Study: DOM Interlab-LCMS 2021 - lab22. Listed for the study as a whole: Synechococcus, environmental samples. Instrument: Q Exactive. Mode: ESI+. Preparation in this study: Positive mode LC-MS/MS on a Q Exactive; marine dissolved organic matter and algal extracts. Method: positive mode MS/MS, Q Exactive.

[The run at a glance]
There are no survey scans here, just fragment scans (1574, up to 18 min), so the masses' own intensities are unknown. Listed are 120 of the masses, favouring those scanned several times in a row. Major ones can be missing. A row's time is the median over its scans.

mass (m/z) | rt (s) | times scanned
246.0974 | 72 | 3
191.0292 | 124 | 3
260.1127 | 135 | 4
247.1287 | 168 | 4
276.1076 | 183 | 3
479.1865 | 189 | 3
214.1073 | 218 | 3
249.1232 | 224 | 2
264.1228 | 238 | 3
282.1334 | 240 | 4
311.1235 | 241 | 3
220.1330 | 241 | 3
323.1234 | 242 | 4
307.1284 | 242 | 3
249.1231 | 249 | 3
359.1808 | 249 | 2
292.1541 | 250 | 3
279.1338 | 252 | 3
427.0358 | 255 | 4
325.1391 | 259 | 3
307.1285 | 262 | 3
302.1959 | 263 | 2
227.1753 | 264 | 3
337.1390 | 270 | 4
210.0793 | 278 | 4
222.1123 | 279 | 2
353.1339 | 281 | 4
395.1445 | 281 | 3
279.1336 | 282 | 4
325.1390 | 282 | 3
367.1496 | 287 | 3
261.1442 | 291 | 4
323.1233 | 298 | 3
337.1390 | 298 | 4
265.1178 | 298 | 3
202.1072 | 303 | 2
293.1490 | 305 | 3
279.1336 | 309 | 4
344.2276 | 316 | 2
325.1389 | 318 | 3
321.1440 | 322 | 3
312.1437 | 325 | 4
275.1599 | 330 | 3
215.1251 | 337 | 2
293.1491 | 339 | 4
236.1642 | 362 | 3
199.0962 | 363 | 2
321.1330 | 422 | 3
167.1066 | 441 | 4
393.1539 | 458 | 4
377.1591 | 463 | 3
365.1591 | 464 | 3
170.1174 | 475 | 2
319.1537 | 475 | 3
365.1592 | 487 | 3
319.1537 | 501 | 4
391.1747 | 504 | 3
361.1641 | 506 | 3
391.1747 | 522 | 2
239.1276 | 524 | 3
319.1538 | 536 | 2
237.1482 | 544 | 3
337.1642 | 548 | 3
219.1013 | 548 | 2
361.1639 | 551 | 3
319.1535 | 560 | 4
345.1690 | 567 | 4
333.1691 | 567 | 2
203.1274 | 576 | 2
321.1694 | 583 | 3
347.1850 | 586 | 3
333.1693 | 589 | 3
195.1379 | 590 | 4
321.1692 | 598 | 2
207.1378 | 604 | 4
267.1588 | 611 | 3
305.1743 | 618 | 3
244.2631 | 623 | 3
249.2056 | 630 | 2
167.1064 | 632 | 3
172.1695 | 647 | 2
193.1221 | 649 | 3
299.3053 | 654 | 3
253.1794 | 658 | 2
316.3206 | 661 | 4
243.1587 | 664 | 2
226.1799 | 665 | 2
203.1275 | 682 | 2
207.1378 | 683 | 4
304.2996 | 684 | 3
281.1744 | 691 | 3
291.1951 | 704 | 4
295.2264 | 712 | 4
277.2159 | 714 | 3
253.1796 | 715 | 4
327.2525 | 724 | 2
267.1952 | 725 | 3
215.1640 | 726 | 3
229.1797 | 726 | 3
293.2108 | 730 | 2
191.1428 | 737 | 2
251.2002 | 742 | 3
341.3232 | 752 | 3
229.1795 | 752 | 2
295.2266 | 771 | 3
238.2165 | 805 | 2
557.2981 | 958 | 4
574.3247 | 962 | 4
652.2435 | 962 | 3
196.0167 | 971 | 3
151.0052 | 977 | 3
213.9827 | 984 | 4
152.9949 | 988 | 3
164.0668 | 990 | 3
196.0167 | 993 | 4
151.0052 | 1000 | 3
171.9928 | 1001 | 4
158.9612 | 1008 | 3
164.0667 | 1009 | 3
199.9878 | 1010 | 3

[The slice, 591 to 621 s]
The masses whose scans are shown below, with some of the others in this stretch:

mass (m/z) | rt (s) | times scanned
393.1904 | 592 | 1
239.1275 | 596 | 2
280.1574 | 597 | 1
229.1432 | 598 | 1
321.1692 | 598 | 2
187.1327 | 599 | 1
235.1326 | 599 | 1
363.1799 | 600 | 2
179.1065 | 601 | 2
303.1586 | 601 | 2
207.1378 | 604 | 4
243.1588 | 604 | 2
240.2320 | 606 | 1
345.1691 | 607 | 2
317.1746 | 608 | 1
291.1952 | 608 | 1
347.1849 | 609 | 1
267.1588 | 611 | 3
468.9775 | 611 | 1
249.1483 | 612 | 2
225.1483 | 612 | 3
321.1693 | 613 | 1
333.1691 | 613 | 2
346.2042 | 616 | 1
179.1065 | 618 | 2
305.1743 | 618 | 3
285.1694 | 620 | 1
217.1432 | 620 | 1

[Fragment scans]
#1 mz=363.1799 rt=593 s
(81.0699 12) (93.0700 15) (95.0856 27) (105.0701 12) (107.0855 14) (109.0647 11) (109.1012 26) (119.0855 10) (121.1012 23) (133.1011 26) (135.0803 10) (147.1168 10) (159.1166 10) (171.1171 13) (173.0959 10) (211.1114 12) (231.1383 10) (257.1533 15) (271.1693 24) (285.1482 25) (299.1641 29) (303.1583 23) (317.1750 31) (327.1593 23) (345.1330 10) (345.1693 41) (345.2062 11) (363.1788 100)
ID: Assigned ions: 345.1693 C20H25O5+, 317.1750 C19H25O4+, 299.1641 C19H23O3+. Likely formula C20H26O6 ([M+H]+, ion C20H27O6+).

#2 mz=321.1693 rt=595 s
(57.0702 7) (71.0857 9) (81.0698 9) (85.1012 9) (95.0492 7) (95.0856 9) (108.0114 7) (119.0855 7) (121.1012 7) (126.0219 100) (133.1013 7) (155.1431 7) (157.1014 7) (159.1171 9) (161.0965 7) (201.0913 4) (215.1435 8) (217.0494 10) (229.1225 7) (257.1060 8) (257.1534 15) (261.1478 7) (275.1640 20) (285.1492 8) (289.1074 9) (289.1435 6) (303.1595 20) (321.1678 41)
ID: Mass differences fit H2O to 303.1595, CH2O2 to 275.1640, CH2O2 + H2O to 257.1534. Assigned product ions: 303.1595 C18H23O4+, 275.1640 C17H23O3+, 257.1534 C17H21O2+, 85.1012 C6H13+, 81.0698 C6H9+, 71.0857 C5H11+. Tentative composition C18H25O5+. Some main peaks are unassigned, so the spectrum may be mixed.

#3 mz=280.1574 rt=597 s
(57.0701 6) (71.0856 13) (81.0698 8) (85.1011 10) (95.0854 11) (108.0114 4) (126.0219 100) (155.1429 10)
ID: Fragments: 126.0219 C2H8NO3S+, 95.0854 C7H11+, 85.1011 C6H13+, 71.0856 C5H11+. Likely formula C12H25NO4S ([M+H]+, ion C12H26NO4S+). Likely class: Fatty Acyls.

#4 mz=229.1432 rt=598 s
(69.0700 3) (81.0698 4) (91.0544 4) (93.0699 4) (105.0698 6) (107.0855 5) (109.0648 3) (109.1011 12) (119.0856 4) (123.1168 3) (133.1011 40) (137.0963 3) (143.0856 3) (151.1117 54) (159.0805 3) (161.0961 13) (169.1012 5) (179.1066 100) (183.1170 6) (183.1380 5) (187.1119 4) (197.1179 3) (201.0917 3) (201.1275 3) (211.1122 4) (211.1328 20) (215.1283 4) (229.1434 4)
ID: Fragments: 211.1328 C12H19O3+, 179.1066 C11H15O2+, 161.0961 C11H13O+, 151.1117 C10H15O+, 133.1011 C10H13+, 109.1011 C8H13+. Likely formula C12H20O4 ([M+H]+, ion C12H21O4+).

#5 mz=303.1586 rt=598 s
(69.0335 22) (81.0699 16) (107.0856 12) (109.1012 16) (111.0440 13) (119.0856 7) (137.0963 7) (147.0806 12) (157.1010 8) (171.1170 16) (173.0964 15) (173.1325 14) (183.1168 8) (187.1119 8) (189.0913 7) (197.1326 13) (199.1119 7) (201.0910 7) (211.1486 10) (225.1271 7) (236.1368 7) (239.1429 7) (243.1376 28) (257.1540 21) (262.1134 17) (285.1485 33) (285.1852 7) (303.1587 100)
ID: Fragment formulas: 285.1485 C18H21O3+, 257.1540 C17H21O2+, 243.1376 C16H19O2+, 171.1170 C13H15+, 81.0699 C6H9+, 69.0335 C4H5O+. Composition C18H23O4+; not identified further.

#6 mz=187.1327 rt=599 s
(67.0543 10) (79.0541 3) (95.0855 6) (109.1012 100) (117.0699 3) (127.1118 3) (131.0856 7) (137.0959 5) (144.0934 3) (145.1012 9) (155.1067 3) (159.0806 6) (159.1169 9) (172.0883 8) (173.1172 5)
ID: Assigned product ions: 173.1172 C9H17O3+, 137.0959 C9H13O+, 109.1012 C8H13+, 95.0855 C7H11+, 67.0543 C5H7+. Likely formula C10H18O3 ([M+H]+, ion C10H19O3+).

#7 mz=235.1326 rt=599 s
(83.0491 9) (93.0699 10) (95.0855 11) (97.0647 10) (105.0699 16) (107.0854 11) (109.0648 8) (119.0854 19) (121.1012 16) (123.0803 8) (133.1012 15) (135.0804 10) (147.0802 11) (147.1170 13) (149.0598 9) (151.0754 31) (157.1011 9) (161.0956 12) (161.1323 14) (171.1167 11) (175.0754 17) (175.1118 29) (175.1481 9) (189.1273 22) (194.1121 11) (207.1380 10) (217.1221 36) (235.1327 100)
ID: Peaks explained: 217.1221 C14H17O2+, 189.1273 C13H17O+, 175.1118 C12H15O+, 175.0754 C11H11O2+, 151.0754 C9H11O2+, 119.0854 C9H11+. Composition C14H19O3+; not identified further.

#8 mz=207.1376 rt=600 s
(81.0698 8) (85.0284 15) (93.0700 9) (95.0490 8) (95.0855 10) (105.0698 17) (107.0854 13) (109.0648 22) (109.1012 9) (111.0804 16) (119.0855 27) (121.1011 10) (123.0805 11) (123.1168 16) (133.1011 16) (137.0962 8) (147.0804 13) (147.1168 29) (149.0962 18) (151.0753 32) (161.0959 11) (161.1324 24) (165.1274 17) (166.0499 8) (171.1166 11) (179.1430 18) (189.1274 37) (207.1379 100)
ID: Peaks explained: 189.1274 C13H17O+, 151.0753 C9H11O2+, 147.1168 C11H15+. Composition C13H19O2+; not identified further.

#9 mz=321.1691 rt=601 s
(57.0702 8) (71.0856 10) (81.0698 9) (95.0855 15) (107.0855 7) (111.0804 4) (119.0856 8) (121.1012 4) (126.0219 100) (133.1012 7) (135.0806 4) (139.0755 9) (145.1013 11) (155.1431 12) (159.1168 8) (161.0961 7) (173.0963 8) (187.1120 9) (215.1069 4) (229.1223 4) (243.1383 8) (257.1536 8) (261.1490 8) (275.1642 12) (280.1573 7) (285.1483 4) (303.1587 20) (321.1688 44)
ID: Mass differences fit H2O to 303.1587, CH2O2 to 275.1642. Assigned product ions: 303.1587 C18H23O4+, 275.1642 C17H23O3+, 155.1431 C10H19O+, 145.1013 C11H13+, 95.0855 C7H11+, 71.0856 C5H11+. Tentative composition C18H25O5+.

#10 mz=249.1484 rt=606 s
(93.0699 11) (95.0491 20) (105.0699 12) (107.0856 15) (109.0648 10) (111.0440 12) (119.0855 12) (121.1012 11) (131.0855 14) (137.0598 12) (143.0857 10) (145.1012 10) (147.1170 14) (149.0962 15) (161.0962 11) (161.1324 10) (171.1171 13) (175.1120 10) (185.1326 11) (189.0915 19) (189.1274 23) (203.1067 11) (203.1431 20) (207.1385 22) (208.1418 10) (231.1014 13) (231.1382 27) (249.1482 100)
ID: Mass differences fit H2O to 231.1382, C2H2O to 207.1385, CH2O2 to 203.1431, C2H4O2 to 189.1274. Assigned product ions: 231.1382 C15H19O2+, 207.1385 C13H19O2+, 189.1274 C13H17O+, 95.0491 C6H7O+. Likely formula C15H20O3 ([M+H]+, ion C15H21O3+).

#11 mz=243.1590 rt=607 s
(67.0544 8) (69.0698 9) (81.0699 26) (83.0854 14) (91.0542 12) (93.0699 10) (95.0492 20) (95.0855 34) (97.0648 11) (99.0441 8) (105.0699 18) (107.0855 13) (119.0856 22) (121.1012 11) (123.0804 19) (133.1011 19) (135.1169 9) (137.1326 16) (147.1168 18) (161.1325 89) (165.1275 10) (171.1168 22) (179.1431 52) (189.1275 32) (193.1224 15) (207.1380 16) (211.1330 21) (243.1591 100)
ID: Mass differences fit CH4O to 211.1330, 2 H2O to 207.1380, 3 H2O to 189.1275, CH2O2 + H2O to 179.1431. Peaks explained: 189.1275 C13H17O+, 179.1431 C12H19O+, 161.1325 C12H17+, 119.0856 C9H11+, 95.0855 C7H11+, 81.0699 C6H9+. Likely formula C13H22O4 ([M+H]+, ion C13H23O4+). Likely class: Fatty Acyls.

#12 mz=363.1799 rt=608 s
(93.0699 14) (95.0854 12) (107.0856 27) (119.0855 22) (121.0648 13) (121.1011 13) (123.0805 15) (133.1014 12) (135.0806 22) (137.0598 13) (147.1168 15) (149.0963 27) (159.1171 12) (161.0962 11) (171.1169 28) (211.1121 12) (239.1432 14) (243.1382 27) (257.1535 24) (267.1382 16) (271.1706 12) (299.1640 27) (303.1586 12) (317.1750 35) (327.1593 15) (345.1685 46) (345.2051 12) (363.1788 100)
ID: Mass differences fit H2O to 345.1685, 2 H2O to 327.1593, CH2O2 to 317.1750, CH2O2 + H2O to 299.1640. Fragment formulas: 345.1685 C20H25O5+, 317.1750 C19H25O4+, 243.1382 C16H19O2+, 171.1169 C13H15+. Likely formula C20H26O6 ([M+H]+, ion C20H27O6+).

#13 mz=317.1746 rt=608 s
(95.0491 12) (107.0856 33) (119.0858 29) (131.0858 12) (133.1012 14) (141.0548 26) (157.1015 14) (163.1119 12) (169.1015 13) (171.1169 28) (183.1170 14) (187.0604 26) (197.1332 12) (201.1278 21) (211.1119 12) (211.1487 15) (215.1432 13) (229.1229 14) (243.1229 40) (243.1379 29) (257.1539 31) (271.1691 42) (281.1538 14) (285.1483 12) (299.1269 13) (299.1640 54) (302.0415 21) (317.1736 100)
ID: Assigned ions: 299.1640 C19H23O3+, 271.1691 C18H23O2+, 257.1539 C17H21O2+, 107.0856 C8H11+. Composition C19H25O4+; not identified further.

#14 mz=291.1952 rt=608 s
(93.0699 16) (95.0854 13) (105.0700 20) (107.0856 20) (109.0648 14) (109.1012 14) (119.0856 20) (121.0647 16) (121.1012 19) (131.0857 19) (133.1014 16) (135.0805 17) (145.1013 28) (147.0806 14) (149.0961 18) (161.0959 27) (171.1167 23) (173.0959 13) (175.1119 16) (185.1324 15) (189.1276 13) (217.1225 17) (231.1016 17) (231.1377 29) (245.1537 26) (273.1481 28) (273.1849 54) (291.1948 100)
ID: Fragment formulas: 273.1849 C18H25O2+, 231.1377 C15H19O2+. Composition C18H27O3+; not identified further.

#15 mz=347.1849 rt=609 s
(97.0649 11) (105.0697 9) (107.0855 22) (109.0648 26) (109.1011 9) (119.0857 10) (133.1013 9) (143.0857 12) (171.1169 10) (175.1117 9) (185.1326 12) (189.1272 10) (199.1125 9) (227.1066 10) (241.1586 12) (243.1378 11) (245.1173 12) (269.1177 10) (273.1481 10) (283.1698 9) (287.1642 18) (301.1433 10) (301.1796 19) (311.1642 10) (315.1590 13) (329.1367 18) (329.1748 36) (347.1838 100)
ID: Assigned product ions: 329.1748 C20H25O4+, 109.0648 C7H9O+, 107.0855 C8H11+. Composition C20H27O5+; not identified further.

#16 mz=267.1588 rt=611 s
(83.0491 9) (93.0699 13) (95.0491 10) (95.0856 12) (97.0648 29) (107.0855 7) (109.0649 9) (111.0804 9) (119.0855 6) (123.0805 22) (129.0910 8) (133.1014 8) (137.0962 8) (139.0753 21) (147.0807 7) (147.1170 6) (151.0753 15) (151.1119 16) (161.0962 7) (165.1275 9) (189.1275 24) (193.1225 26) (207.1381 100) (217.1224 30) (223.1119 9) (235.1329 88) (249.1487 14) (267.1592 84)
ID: Fragment formulas: 235.1329 C14H19O3+, 217.1224 C14H17O2+, 207.1381 C13H19O2+. Composition C15H23O4+; not identified further.

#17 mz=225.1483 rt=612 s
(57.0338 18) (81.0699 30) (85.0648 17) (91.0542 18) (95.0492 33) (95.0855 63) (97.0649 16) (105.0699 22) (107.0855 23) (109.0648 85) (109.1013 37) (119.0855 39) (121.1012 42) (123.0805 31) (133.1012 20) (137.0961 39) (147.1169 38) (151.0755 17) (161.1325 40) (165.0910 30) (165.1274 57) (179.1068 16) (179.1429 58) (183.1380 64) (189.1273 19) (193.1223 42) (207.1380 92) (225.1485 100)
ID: Assigned ions: 207.1380 C13H19O2+, 183.1380 C11H19O2+, 109.0648 C7H9O+, 95.0855 C7H11+. Composition C13H21O3+; not identified further.

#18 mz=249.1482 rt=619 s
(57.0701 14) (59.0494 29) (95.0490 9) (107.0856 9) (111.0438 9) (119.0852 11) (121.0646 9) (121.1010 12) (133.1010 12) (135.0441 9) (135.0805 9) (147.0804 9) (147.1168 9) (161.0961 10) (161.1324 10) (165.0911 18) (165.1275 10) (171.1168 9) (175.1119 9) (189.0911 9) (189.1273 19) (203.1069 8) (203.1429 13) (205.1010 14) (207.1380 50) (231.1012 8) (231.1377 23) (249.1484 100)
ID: Assigned product ions: 207.1380 C13H19O2+, 59.0494 C3H7O+. Composition C15H21O3+; not identified further.

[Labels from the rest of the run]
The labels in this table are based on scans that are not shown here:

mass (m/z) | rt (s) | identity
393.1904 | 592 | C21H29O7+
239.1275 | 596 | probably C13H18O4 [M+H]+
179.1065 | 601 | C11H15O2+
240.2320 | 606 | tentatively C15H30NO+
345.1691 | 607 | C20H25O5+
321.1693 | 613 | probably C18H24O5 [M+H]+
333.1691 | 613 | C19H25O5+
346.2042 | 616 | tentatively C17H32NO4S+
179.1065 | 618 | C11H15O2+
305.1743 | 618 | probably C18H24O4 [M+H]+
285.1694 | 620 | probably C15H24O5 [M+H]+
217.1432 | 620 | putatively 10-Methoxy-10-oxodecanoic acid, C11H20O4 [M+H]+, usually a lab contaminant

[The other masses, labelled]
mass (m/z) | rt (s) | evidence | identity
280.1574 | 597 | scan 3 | probably C12H25NO4S [M+H]+
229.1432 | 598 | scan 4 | probably C12H20O4 [M+H]+
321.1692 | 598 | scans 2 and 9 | tentatively C18H25O5+ (the spectrum may be mixed)
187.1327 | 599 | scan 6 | probably C10H18O3 [M+H]+
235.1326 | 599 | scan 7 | C14H19O3+
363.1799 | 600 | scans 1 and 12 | probably C20H26O6 [M+H]+
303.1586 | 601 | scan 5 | C18H23O4+
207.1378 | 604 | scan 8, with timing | probably [M+H-2H2O]+ of the molecule that gives 243.1588 (C13H22O4)
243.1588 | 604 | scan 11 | probably C13H22O4 [M+H]+
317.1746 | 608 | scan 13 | C19H25O4+
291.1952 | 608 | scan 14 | C18H27O3+
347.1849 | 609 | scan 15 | C20H27O5+
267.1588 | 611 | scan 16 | C15H23O4+
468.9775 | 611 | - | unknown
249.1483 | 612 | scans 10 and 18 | probably C15H20O3 [M+H]+
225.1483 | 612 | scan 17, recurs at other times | C13H21O3+ (perhaps background, or a peak's tail)

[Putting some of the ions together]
- At 604 s, 2 masses probably come from one molecule, C13H22O4: 243.1588 [M+H]+ and 207.1378 [M+H-2H2O]+.